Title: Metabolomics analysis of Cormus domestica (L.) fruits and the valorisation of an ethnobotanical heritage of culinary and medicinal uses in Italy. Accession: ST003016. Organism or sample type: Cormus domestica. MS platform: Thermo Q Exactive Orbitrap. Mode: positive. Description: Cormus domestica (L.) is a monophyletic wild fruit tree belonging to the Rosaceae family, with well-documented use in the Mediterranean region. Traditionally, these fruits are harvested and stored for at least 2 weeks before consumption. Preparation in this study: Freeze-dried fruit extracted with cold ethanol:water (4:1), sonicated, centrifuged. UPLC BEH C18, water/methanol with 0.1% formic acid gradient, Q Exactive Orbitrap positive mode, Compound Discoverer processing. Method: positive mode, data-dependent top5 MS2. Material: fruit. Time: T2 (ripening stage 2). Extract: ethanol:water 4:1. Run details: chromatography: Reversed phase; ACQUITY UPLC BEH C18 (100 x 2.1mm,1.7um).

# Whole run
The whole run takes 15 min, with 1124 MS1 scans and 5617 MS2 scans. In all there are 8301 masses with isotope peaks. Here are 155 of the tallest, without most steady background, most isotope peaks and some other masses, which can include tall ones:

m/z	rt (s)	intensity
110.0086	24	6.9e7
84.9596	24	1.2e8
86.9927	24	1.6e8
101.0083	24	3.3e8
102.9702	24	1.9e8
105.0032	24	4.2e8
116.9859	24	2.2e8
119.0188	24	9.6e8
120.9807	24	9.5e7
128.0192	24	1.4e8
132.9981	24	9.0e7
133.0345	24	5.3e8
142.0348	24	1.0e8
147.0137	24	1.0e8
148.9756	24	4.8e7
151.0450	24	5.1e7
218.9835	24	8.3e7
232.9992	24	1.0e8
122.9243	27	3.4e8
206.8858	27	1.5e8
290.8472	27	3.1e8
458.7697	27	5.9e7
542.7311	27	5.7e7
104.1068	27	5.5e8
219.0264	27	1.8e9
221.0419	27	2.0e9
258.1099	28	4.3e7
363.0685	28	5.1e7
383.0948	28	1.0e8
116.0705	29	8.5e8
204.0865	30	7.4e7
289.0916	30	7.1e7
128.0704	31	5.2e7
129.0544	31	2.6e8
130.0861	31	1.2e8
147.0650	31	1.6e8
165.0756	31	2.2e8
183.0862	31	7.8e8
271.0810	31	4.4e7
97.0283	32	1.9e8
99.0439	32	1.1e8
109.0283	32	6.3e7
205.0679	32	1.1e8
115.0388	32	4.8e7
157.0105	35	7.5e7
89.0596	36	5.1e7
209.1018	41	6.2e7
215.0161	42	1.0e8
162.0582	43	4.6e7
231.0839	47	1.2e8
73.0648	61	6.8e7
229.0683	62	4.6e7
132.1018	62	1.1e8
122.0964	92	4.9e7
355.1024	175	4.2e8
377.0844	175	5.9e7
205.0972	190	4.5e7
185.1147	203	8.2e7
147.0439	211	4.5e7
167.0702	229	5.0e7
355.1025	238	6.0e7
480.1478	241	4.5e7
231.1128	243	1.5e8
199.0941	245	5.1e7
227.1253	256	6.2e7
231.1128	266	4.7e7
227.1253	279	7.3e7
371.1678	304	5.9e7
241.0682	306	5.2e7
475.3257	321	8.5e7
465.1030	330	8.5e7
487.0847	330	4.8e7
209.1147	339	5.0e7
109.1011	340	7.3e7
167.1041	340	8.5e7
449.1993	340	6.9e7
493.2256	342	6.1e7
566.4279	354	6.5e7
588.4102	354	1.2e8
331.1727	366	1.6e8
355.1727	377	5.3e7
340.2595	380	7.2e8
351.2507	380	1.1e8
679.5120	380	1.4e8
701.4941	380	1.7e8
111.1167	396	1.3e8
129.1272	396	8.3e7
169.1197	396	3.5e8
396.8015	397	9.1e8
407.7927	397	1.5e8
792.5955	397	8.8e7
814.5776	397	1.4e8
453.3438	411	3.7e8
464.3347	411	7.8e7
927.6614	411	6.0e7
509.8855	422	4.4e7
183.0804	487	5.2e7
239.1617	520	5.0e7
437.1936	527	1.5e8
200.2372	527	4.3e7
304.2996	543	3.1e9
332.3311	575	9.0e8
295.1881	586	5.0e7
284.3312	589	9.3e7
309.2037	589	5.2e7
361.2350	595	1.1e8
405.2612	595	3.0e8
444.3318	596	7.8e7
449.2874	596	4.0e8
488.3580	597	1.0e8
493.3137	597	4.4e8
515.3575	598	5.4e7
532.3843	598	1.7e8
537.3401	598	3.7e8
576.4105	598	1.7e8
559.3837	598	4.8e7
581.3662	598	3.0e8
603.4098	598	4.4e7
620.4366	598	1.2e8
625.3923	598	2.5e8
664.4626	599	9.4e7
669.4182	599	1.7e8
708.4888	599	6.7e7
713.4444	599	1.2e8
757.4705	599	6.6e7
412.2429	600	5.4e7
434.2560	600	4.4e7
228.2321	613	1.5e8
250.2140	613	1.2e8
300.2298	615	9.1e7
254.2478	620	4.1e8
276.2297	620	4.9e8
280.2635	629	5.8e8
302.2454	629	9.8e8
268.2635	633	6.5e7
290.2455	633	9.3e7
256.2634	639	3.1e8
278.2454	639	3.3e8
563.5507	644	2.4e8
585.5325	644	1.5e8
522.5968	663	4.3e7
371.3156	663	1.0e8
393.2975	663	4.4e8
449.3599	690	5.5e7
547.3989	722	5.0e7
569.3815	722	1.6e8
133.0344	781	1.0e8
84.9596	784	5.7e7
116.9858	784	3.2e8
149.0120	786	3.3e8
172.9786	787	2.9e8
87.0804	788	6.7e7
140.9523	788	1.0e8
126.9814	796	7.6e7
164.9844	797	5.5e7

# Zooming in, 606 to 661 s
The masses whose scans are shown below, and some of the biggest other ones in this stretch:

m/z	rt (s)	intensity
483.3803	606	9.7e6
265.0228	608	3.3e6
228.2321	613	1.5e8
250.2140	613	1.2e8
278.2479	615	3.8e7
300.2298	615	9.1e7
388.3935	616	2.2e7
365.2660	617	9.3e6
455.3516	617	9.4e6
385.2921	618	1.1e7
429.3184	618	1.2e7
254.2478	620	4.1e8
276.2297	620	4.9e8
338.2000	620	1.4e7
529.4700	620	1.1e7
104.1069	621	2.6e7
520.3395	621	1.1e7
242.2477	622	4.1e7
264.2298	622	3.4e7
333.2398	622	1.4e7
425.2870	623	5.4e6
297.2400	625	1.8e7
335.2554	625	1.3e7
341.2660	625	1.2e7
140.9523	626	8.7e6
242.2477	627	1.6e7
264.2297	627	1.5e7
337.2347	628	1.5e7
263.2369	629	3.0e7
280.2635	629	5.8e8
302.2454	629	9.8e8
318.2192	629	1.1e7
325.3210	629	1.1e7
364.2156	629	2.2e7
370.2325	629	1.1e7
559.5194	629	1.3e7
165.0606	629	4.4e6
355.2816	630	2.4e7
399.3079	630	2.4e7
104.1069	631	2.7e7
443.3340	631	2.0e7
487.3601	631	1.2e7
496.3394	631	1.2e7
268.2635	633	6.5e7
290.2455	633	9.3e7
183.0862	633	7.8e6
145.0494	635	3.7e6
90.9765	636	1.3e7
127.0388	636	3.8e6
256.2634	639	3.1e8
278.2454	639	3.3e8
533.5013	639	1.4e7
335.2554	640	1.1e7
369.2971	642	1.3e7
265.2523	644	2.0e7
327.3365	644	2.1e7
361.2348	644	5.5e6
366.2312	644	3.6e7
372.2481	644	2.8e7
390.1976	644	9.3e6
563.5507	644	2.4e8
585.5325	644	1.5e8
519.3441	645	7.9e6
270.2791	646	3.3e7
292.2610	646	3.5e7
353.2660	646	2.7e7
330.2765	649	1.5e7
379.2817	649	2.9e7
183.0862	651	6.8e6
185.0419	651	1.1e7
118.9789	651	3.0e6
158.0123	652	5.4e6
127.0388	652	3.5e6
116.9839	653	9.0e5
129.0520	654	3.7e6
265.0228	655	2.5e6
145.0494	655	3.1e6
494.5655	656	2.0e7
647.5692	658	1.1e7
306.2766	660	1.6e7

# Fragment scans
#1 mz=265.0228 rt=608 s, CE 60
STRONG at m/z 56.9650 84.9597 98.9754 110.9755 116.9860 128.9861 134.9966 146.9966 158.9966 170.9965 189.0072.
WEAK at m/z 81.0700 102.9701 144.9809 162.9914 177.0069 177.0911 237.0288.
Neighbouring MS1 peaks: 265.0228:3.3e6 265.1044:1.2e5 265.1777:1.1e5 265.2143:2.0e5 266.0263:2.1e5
Reads as calcium adduct ion (CaC7H13O8+). (p = 0.84)

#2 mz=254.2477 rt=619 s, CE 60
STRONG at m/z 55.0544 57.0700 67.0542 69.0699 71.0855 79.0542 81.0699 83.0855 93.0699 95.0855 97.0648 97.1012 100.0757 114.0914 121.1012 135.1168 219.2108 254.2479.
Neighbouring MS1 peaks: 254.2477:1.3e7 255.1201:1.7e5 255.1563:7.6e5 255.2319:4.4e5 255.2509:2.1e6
A weak lead: FA 16:1 amide, C16H31NO, [M+H]+. (p = 0.66).
Fragment ions:
  55.0544 C4H7+
  57.0700 C4H9+
  67.0542 C5H7+
  69.0699 C5H9+
  71.0855 C5H11+
  79.0542 C6H7+
  81.0699 C6H9+
  83.0855 C6H11+
  93.0699 C7H9+
  95.0855 C7H11+
  97.0648 C6H9O+
  97.1012 C7H13+
  100.0757 C5H10NO+
  114.0914 C6H12NO+
  121.1012 C9H13+
  135.1168 C10H15+
  219.2108 C16H27+ (H2O + NH3 lost)
  254.2479 C16H32NO+ (precursor)

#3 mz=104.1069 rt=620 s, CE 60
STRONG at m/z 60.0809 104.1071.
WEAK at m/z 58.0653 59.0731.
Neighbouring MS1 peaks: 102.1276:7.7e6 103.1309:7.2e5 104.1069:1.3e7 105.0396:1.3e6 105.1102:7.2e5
Tentatively Choline, C[N+](C)(C)CCO (C5H14NO, [M]+). (p = 0.69). Likely class: Organonitrogen compounds.
Possible structures for C5H14NO [M]+ (probability):
  Choline, C[N+](C)(C)CCO 69%
  other 31%
Fragment ions:
  58.0653 C3H8N+ (C2H6O lost)
  60.0809 C3H10N+ (C2H4O lost)
  104.1071 C5H14NO+ (precursor)

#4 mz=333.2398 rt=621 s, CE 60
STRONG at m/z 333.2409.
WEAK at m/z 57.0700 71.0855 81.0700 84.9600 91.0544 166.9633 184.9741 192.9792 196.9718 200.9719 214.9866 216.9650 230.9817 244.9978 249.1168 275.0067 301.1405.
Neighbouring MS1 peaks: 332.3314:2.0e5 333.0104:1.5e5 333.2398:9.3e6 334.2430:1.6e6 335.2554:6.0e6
Ion formula C19H34NaO3+; adduct and structure open. This ion alone may not settle the call.

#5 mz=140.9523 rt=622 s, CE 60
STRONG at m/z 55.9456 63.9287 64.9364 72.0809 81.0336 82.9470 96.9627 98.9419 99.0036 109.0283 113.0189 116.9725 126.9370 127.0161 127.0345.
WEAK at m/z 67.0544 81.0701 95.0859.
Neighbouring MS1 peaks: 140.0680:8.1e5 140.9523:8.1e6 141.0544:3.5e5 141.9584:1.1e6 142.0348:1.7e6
Losses from the precursor: C2H2O to 98.9419, CO2 to 96.9627.

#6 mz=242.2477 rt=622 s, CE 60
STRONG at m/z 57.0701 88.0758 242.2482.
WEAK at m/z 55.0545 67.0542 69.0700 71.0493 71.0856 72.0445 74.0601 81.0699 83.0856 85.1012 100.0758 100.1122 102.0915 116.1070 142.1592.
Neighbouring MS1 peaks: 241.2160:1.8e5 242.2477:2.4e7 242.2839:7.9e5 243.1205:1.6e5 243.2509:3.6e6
Tentatively Pentadecanamide, CCCCCCCCCCCCCCC(N)=O or a related isomer (C15H31NO, [M+H]+). (p = 0.53). Likely class: Fatty Acyls.
Possible structures for C15H31NO [M+H]+ (probability):
  Pentadecanamide, CCCCCCCCCCCCCCC(N)=O 29%
  other 71%
Fragment ions:
  55.0545 C4H7+
  57.0701 C4H9+
  67.0542 C5H7+
  69.0700 C5H9+
  71.0493 C4H7O+
  71.0856 C5H11+
  72.0445 C3H6NO+
  74.0601 C3H8NO+
  81.0699 C6H9+
  83.0856 C6H11+
  85.1012 C6H13+
  88.0758 C4H10NO+
  100.0758 C5H10NO+
  100.1122 C6H14N+
  102.0915 C5H12NO+
  116.1070 C6H14NO+
  142.1592 C9H20N+
  242.2482 C15H32NO+ (precursor)

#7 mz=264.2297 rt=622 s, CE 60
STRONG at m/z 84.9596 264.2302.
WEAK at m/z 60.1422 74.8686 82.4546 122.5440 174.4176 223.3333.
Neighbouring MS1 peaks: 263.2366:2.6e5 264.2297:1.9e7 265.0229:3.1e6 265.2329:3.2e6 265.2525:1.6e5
Elutes with scan 6, and the two masses fit one molecule, C15H31NO, as [M+H]+ there and [M+Na]+ here. The ion is then C15H31NNaO+.

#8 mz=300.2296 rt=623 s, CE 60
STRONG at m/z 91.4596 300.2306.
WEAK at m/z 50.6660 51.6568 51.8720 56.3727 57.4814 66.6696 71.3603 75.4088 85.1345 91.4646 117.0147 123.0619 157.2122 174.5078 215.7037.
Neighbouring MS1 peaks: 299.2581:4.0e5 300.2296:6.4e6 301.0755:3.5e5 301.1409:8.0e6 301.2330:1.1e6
Ion formula C18H31NNaO+; adduct and structure open. This ion alone may not settle the call.

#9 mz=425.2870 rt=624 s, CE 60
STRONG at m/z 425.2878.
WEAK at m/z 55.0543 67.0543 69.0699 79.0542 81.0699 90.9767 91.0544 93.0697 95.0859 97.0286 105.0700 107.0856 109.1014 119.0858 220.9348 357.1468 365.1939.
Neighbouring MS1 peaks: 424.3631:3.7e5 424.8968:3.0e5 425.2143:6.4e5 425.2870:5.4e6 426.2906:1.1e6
Ion formula probably C22H42NaO6+. (p = 0.76).
Fragment ions:
  55.0543 C4H7+
  67.0543 C5H7+
  69.0699 C5H9+
  79.0542 C6H7+
  81.0699 C6H9+
  91.0544 C7H7+
  93.0697 C7H9+
  95.0859 C7H11+
  97.0286 C5H5O2+
  105.0700 C8H9+
  107.0856 C8H11+
  109.1014 C8H13+
  119.0858 C9H11+
  425.2878 C22H42NaO6+ (precursor)

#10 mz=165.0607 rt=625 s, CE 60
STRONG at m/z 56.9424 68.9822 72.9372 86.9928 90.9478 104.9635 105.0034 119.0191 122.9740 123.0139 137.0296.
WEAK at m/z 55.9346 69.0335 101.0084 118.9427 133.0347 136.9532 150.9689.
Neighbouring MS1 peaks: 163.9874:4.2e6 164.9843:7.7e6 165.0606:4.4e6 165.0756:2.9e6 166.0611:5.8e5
Reads as magnesium adduct ion (MgC4H13O5+). (p = 0.82) The spectrum may be mixed.

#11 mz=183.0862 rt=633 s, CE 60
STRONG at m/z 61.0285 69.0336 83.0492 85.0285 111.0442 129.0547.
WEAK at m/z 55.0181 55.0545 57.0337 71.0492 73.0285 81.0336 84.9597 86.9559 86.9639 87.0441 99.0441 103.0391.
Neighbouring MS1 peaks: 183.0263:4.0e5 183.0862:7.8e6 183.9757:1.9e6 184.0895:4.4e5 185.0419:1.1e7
C6H14O6, [M+H]+: Mannitol or an isomer (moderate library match). OCC(O)C(O)C(O)C(O)CO Isomers are not excluded.
Fragment ions:
  55.0181 C3H3O+
  55.0545 C4H7+
  57.0337 C3H5O+
  61.0285 C2H5O2+
  69.0336 C4H5O+
  71.0492 C4H7O+
  73.0285 C3H5O2+
  81.0336 C5H5O+
  83.0492 C5H7O+
  85.0285 C4H5O2+
  87.0441 C4H7O2+
  99.0441 C5H7O2+
  103.0391 C4H7O3+
  111.0442 C6H7O2+
  129.0547 C6H9O3+ (3 H2O lost)

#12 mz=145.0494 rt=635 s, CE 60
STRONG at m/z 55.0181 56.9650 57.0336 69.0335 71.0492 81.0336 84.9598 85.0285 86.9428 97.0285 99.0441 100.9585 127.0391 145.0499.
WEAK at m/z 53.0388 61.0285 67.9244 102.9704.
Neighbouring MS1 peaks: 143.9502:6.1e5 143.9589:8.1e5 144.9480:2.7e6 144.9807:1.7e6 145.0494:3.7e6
Ion formula C6H9O4+; adduct and structure open. (p = 1.00).
Fragment ions:
  53.0388 C4H5+ (C2H4O4 lost)
  55.0181 C3H3O+ (C3H6O3 lost)
  57.0336 C3H5O+ (C3H4O3 lost)
  61.0285 C2H5O2+ (C4H4O2 lost)
  69.0335 C4H5O+ (C2H4O3 lost)
  71.0492 C4H7O+ (C2H2O3 lost)
  81.0336 C5H5O+ (CH2O2 + H2O lost)
  85.0285 C4H5O2+ (C2H4O2 lost)
  97.0285 C5H5O2+ (CH4O2 lost)
  99.0441 C5H7O2+ (CH2O2 lost)
  127.0391 C6H7O3+ (H2O lost)
  145.0499 C6H9O4+ (precursor)

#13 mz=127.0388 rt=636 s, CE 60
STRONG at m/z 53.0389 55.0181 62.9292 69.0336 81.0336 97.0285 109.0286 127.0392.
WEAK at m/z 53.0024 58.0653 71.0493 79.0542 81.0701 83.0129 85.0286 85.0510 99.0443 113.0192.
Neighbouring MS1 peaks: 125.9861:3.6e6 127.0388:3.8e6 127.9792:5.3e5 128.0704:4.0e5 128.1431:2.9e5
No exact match. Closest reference: Monomethyl glutaric acid, COC(=O)CCCC(=O)O ([M+H-H2O]+ 129.0546), shifted by -2.0157 (-H2). That gives C6H7O3+. Treat the relationship as a lead only.
Fragment ions:
  53.0024 C3HO+ (C3H6O2 lost)
  53.0389 C4H5+ (C2H2O3 lost)
  55.0181 C3H3O+ (C3H4O2 lost)
  69.0336 C4H5O+ (C2H2O2 lost)
  71.0493 C4H7O+ (C2O2 lost)
  81.0336 C5H5O+ (CH2O2 lost)
  83.0129 C4H3O2+ (C2H4O lost)
  85.0286 C4H5O2+ (C2H2O lost)
  97.0285 C5H5O2+ (CH2O lost)
  99.0443 C5H7O2+ (CO lost)
  109.0286 C6H5O2+ (H2O lost)
  127.0392 C6H7O3+ (precursor)

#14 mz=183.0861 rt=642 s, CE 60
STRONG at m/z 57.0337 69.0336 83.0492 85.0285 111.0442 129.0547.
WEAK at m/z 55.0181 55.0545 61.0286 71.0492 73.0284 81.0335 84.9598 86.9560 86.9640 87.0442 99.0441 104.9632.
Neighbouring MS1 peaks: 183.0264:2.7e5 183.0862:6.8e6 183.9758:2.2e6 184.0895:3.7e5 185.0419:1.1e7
[M+H]+ of C6H14O6. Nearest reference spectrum Mannitol, OCC(O)C(O)C(O)C(O)CO; the fit is partial, so an isomer is as likely. Stereochemistry is not determined.
Fragment ions:
  55.0181 C3H3O+
  55.0545 C4H7+
  57.0337 C3H5O+
  61.0286 C2H5O2+
  69.0336 C4H5O+
  71.0492 C4H7O+
  73.0284 C3H5O2+
  81.0335 C5H5O+
  83.0492 C5H7O+
  85.0285 C4H5O2+
  87.0442 C4H7O2+
  99.0441 C5H7O2+
  111.0442 C6H7O2+
  129.0547 C6H9O3+ (3 H2O lost)

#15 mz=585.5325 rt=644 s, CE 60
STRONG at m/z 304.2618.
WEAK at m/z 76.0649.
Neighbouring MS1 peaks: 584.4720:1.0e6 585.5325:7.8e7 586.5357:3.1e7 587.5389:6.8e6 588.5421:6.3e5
Ion formula C36H70N2NaO2+; adduct and structure open. (p = 0.96).
Fragment ions:
  304.2618 C18H35NNaO+

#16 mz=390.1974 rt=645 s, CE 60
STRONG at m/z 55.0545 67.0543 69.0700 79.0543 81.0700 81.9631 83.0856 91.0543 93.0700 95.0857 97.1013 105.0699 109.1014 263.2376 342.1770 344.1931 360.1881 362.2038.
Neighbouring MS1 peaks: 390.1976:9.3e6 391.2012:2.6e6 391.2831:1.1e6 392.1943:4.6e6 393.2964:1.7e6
Losses from the precursor: CO to 362.2038, CH2O to 360.1881, CH2O2 to 344.1931. By mass alone: 109.1014 C8H13+, 105.0699 C8H9+, 97.1013 C7H13+, 95.0857 C7H11+, 93.0700 C7H9+, 91.0543 C7H7+, 83.0856 C6H11+, 81.0700 C6H9+, 79.0543 C6H7+, 69.0700 C5H9+, 67.0543 C5H7+, 55.0545 C4H7+. Tentative formulas, best first: C18H33ClN3O2S+, score 0.08.

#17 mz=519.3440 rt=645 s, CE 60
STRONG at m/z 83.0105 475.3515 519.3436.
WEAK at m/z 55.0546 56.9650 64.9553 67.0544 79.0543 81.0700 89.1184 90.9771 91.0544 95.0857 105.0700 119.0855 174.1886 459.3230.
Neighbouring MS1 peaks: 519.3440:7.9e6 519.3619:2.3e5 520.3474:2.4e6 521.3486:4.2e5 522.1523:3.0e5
Losses from the precursor: C2H4O2 to 459.3230. By mass alone: 119.0855 C9H11+, 105.0700 C8H9+, 95.0857 C7H11+, 91.0544 C7H7+, 81.0700 C6H9+, 79.0543 C6H7+, 67.0544 C5H7+, 55.0546 C4H7+.

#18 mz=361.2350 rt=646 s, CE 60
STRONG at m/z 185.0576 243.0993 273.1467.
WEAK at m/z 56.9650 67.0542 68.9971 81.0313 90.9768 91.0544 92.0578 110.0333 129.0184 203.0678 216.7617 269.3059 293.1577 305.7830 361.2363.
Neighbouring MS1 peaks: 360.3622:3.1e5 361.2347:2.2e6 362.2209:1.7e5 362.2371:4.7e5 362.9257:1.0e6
Tentatively 1,4-bis(2-tert-butylperoxypropan-2-yl)benzene, CC(C)(C)OOC(C)(C)c1ccc(C(C)(C)OOC(C)(C)C)cc1 (C20H34O4, [M+Na]+). This ion alone may not settle the call. (p = 0.51).
Fragment ions:
  67.0542 C5H7+
  68.9971 C3HO2+
  81.0313 C3H6NaO+
  91.0544 C7H7+
  129.0184 C5H5O4+
  203.0678 C10H12NaO3+
  273.1467 C15H22NaO3+ (C5H12O lost)
  361.2363 C20H34NaO4+ (precursor)

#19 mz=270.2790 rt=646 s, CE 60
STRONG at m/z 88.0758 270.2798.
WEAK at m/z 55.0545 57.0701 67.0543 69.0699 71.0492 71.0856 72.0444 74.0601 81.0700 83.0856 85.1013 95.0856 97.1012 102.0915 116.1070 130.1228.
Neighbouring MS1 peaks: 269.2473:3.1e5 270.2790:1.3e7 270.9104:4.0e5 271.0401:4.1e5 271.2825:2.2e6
Tentatively Heptadecanamide, CCCCCCCCCCCCCCCCC(N)=O or a related isomer (C17H35NO, [M+H]+). (p = 0.58). Likely class: Fatty Acyls.
Fragment ions:
  55.0545 C4H7+
  57.0701 C4H9+
  67.0543 C5H7+
  69.0699 C5H9+
  71.0492 C4H7O+
  71.0856 C5H11+
  72.0444 C3H6NO+
  74.0601 C3H8NO+
  81.0700 C6H9+
  83.0856 C6H11+
  85.1013 C6H13+
  88.0758 C4H10NO+
  95.0856 C7H11+
  97.1012 C7H13+
  102.0915 C5H12NO+
  116.1070 C6H14NO+
  130.1228 C7H16NO+
  270.2798 C17H36NO+ (precursor)

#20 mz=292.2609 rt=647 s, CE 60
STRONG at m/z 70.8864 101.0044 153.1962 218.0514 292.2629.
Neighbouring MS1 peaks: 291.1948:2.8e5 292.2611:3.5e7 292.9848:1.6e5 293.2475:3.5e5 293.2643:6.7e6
Comes out with scan 19, and the two masses fit one molecule, C17H35NO, as [M+H]+ there and [M+Na]+ here. So this ion is probably C17H35NNaO+.

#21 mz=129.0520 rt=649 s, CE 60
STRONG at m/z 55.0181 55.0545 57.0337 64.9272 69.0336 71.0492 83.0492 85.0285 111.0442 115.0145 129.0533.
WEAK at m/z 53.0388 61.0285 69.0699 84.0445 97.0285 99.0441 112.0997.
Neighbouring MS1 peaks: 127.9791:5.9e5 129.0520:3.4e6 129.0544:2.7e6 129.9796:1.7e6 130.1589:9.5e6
Likely formula C4H10O3 ([M+Na]+, ion C4H10NaO3+). This scan alone may not settle the call. (p = 0.89) The spectrum may be mixed.
Possible structures for C4H10O3 [M+Na]+ (probability):
  1-Deoxy-threitol, CC(O)C(O)CO 19%
  Diethylene glycol, OCCOCCO 8%
  1,2,4-Butanetriol, OCCC(O)CO 7%
  2-methylpropane-1,2,3-triol, CC(O)(CO)CO 3%
  2-methoxypropane-1,1-diol, COC(C)C(O)O 3%
  other 60%
Fragment ions:
  53.0388 C4H5+
  55.0181 C3H3O+
  55.0545 C4H7+
  57.0337 C3H5O+
  61.0285 C2H5O2+ (C2H5NaO lost)
  69.0336 C4H5O+
  71.0492 C4H7O+
  129.0533 C4H10NaO3+ (precursor)

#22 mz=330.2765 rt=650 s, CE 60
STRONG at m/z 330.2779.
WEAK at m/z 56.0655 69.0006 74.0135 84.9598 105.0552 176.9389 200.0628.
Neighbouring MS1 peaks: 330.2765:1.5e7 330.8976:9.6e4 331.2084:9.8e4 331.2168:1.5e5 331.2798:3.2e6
Ion formula C20H37NNaO+; adduct and structure open. This ion alone may not settle the call.

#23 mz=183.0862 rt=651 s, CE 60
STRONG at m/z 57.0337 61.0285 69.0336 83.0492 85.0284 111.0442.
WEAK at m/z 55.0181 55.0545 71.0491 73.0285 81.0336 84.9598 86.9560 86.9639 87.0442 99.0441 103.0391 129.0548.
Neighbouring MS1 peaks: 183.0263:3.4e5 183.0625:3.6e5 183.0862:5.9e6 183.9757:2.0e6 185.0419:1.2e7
[M+H]+ of C6H14O6. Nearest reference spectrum Mannitol, OCC(O)C(O)C(O)C(O)CO; the fit is partial, so an isomer is as likely.
Fragment ions:
  55.0181 C3H3O+
  55.0545 C4H7+
  57.0337 C3H5O+
  61.0285 C2H5O2+
  69.0336 C4H5O+
  71.0491 C4H7O+
  73.0285 C3H5O2+
  81.0336 C5H5O+
  83.0492 C5H7O+
  85.0284 C4H5O2+
  87.0442 C4H7O2+
  99.0441 C5H7O2+
  103.0391 C4H7O3+
  111.0442 C6H7O2+
  129.0548 C6H9O3+ (3 H2O lost)

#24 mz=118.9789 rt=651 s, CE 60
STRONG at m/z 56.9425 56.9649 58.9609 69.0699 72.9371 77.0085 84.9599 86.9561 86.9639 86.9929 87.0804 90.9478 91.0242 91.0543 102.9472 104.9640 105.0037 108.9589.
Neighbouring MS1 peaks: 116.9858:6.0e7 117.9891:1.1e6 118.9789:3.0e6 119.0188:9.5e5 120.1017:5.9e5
Reads as inorganic or metal-containing ion. (p = 0.80)

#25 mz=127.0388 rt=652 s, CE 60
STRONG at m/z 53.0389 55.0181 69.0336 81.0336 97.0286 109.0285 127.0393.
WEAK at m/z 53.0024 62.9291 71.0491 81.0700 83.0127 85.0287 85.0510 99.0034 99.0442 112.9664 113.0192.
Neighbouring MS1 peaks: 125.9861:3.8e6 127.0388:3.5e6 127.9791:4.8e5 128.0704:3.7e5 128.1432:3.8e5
Ion formula C6H7O3+; adduct and structure open. (p = 1.00). Likely class: Organooxygen compounds.
Fragment ions:
  53.0389 C4H5+ (C2H2O3 lost)
  55.0181 C3H3O+ (C3H4O2 lost)
  69.0336 C4H5O+ (C2H2O2 lost)
  71.0491 C4H7O+ (C2O2 lost)
  81.0336 C5H5O+ (CH2O2 lost)
  83.0127 C4H3O2+ (C2H4O lost)
  85.0287 C4H5O2+ (C2H2O lost)
  97.0286 C5H5O2+ (CH2O lost)
  99.0442 C5H7O2+ (CO lost)
  109.0285 C6H5O2+ (H2O lost)
  127.0393 C6H7O3+ (precursor)

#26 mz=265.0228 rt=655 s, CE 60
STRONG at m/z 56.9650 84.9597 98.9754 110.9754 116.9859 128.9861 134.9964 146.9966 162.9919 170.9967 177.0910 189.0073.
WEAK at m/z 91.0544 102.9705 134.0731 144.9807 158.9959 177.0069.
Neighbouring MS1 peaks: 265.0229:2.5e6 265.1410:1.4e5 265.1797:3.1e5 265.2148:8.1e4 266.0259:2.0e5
Reads as calcium adduct ion (CaC7H13O8+). (p = 0.84)

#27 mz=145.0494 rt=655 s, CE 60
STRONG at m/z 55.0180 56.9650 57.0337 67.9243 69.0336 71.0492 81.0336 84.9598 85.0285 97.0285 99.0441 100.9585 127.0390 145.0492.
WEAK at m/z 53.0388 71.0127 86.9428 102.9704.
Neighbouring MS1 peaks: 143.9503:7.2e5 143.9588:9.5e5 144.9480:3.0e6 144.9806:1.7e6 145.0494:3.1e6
Ion formula C6H9O4+; adduct and structure open. (p = 1.00).
Fragment ions:
  53.0388 C4H5+ (C2H4O4 lost)
  55.0180 C3H3O+ (C3H6O3 lost)
  57.0337 C3H5O+ (C3H4O3 lost)
  69.0336 C4H5O+ (C2H4O3 lost)
  71.0127 C3H3O2+ (C3H6O2 lost)
  71.0492 C4H7O+ (C2H2O3 lost)
  81.0336 C5H5O+ (CH2O2 + H2O lost)
  85.0285 C4H5O2+ (C2H4O2 lost)
  97.0285 C5H5O2+ (CH4O2 lost)
  99.0441 C5H7O2+ (CH2O2 lost)
  127.0390 C6H7O3+ (H2O lost)
  145.0492 C6H9O4+ (precursor)

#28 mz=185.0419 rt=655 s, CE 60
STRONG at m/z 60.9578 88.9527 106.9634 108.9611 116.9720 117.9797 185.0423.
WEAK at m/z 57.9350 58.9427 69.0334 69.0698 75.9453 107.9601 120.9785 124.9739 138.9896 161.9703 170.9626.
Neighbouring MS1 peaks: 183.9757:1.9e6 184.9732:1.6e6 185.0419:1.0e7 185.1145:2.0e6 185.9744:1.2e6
Reads as inorganic or metal-containing ion. (p = 0.80)

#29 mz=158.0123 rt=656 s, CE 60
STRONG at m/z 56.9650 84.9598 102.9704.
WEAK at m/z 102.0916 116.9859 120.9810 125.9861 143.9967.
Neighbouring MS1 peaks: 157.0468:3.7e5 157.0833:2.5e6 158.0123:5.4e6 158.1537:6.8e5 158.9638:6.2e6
Reads as calcium adduct ion (CaC4H8NO3+). (p = 0.67)

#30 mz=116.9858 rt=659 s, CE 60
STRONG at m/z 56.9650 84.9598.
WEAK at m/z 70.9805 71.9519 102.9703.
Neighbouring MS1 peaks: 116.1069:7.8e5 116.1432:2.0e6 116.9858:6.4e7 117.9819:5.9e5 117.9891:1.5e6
Reads as inorganic or metal-containing ion. (p = 0.80)

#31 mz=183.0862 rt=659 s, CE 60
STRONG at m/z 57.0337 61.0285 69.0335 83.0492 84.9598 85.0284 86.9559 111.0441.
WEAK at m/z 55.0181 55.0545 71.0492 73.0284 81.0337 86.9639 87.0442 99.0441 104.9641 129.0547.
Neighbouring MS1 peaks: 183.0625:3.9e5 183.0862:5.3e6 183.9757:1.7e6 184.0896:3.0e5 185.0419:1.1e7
Level 3: C6H14O6 | [M+H]+ | Mannitol or isomer | OCC(O)C(O)C(O)C(O)CO.
Fragment ions:
  55.0181 C3H3O+
  55.0545 C4H7+
  57.0337 C3H5O+
  61.0285 C2H5O2+
  69.0335 C4H5O+
  71.0492 C4H7O+
  73.0284 C3H5O2+
  81.0337 C5H5O+
  83.0492 C5H7O+
  85.0284 C4H5O2+
  87.0442 C4H7O2+
  99.0441 C5H7O2+
  111.0441 C6H7O2+
  129.0547 C6H9O3+ (3 H2O lost)

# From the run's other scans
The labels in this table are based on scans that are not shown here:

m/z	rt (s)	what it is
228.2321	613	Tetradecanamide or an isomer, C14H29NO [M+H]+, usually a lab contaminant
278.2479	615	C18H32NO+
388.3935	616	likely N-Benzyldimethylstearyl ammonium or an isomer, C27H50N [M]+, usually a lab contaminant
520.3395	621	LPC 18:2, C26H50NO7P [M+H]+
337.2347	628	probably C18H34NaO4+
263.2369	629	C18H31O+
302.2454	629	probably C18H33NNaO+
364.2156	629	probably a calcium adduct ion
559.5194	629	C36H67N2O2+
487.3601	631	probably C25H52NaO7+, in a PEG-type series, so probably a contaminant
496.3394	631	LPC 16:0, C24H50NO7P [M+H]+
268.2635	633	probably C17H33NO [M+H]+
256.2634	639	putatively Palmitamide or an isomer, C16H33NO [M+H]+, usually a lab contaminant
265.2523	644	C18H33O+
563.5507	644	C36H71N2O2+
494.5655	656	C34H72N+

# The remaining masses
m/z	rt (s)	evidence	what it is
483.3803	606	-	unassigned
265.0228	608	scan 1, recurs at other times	probably a calcium adduct ion (perhaps background, or a peak's tail)
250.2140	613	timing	probably [M+Na]+ of the molecule that gives 228.2321 (Tetradecanamide or an isomer), usually a lab contaminant
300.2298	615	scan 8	probably C18H31NNaO+
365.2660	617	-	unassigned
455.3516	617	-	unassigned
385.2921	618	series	likely an ethoxylated polymer, in a series 44.026 Da apart in neutral mass
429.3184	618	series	likely an ethoxylated polymer, in a series 44.026 Da apart in neutral mass
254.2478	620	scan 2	tentatively FA 16:1 amide, C16H31NO [M+H]+, usually a lab contaminant
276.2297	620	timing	probably [M+Na]+ of the molecule that gives 254.2478 (tentatively FA 16:1 amide), usually a lab contaminant
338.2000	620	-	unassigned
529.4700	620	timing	probably [2M+Na]+ of the molecule that gives 254.2478 (tentatively FA 16:1 amide), usually a lab contaminant
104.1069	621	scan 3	tentatively Choline, C5H14NO [M]+
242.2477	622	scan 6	tentatively Pentadecanamide or an isomer, C15H31NO [M+H]+
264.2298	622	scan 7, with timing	probably [M+Na]+ of the molecule that gives 242.2477 (tentatively Pentadecanamide or an isomer)
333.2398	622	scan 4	probably C19H34NaO3+
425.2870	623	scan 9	tentatively C22H42NaO6+
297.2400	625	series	likely an ethoxylated polymer, in a series 44.026 Da apart in neutral mass
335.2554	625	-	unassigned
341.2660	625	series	likely an ethoxylated polymer, in a series 44.026 Da apart in neutral mass
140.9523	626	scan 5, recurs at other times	unassigned (perhaps background, or a peak's tail)
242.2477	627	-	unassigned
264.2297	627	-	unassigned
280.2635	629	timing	probably [M+H]+ of the molecule that gives 302.2454 (C18H33NO)
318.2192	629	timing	probably [M+K]+ of the molecule that gives 302.2454 (C18H33NO)
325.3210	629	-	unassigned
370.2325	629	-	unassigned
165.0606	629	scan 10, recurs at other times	probably a magnesium adduct ion (perhaps background, or a peak's tail)
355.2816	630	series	likely an ethoxylated polymer, in a series 44.026 Da apart in neutral mass
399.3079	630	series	likely an ethoxylated polymer, in a series 44.026 Da apart in neutral mass
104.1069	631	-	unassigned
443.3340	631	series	likely an ethoxylated polymer, in a series 44.026 Da apart in neutral mass
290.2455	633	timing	probably [M+Na]+ of the molecule that gives 268.2635 (C17H33NO)
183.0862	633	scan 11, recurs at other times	tentatively Mannitol or an isomer, C6H14O6 [M+H]+ (perhaps background, or a peak's tail)
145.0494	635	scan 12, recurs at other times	C6H9O4+ (perhaps background, or a peak's tail)
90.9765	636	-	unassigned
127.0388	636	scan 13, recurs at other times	C6H7O3+ (perhaps background, or a peak's tail)
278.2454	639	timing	probably [M+Na]+ of the molecule that gives 256.2634 (putatively Palmitamide or an isomer), usually a lab contaminant
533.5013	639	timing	probably [2M+Na]+ of the molecule that gives 256.2634 (putatively Palmitamide or an isomer), usually a lab contaminant
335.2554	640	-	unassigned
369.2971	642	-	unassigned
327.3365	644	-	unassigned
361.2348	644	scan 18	tentatively 1,4-bis(2-tert-butylperoxypropan-2-yl)benzene, C20H34O4 [M+Na]+, usually a lab contaminant
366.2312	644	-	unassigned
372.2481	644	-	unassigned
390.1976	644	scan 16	unassigned
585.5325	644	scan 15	C36H70N2NaO2+
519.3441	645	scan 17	unassigned
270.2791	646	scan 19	tentatively Heptadecanamide or an isomer, C17H35NO [M+H]+, usually a lab contaminant
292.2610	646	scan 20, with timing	probably [M+Na]+ of the molecule that gives 270.2791 (tentatively Heptadecanamide or an isomer), usually a lab contaminant
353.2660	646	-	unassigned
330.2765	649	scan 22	probably C20H37NNaO+
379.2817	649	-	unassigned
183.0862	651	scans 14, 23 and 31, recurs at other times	tentatively Mannitol or an isomer, C6H14O6 [M+H]+ (perhaps background, or a peak's tail)
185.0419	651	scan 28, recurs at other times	probably an inorganic or metal-containing ion (perhaps background, or a peak's tail)
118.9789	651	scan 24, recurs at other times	probably an inorganic or metal-containing ion (perhaps background, or a peak's tail)
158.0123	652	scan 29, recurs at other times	probably a calcium adduct ion (perhaps background, or a peak's tail)
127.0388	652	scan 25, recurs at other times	C6H7O3+ (perhaps background, or a peak's tail)
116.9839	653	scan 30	probably an inorganic or metal-containing ion
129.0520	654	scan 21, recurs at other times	probably C4H10O3 [M+Na]+ (the spectrum may be mixed) (perhaps background, or a peak's tail)
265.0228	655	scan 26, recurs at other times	probably a calcium adduct ion (perhaps background, or a peak's tail)
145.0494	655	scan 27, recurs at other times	C6H9O4+ (perhaps background, or a peak's tail)
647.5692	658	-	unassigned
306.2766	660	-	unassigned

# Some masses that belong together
- At 613 s, 2 masses probably come from one molecule, Tetradecanamide or an isomer (C14H29NO), usually a lab contaminant: 228.2321 [M+H]+ and 250.2140 [M+Na]+.
- At 620 s, 3 masses probably come from one molecule, tentatively FA 16:1 amide (C16H31NO), usually a lab contaminant: 254.2478 [M+H]+, 276.2297 [M+Na]+ and 529.4700 [2M+Na]+.
- At 622 s, 2 masses probably come from one molecule, tentatively Pentadecanamide or an isomer (C15H31NO): 242.2477 [M+H]+ and 264.2298 [M+Na]+.
- At 629 s, 3 masses probably come from one molecule, C18H33NO: 302.2454 [M+Na]+, 280.2635 [M+H]+ and 318.2192 [M+K]+.
- At 633 s, 2 masses probably come from one molecule, C17H33NO: 268.2635 [M+H]+ and 290.2455 [M+Na]+.
- At 639 s, 3 masses probably come from one molecule, putatively Palmitamide or an isomer (C16H33NO), usually a lab contaminant: 256.2634 [M+H]+, 278.2454 [M+Na]+ and 533.5013 [2M+Na]+.
- At 646 s, 2 masses probably come from one molecule, tentatively Heptadecanamide or an isomer (C17H35NO), usually a lab contaminant: 270.2791 [M+H]+ and 292.2610 [M+Na]+.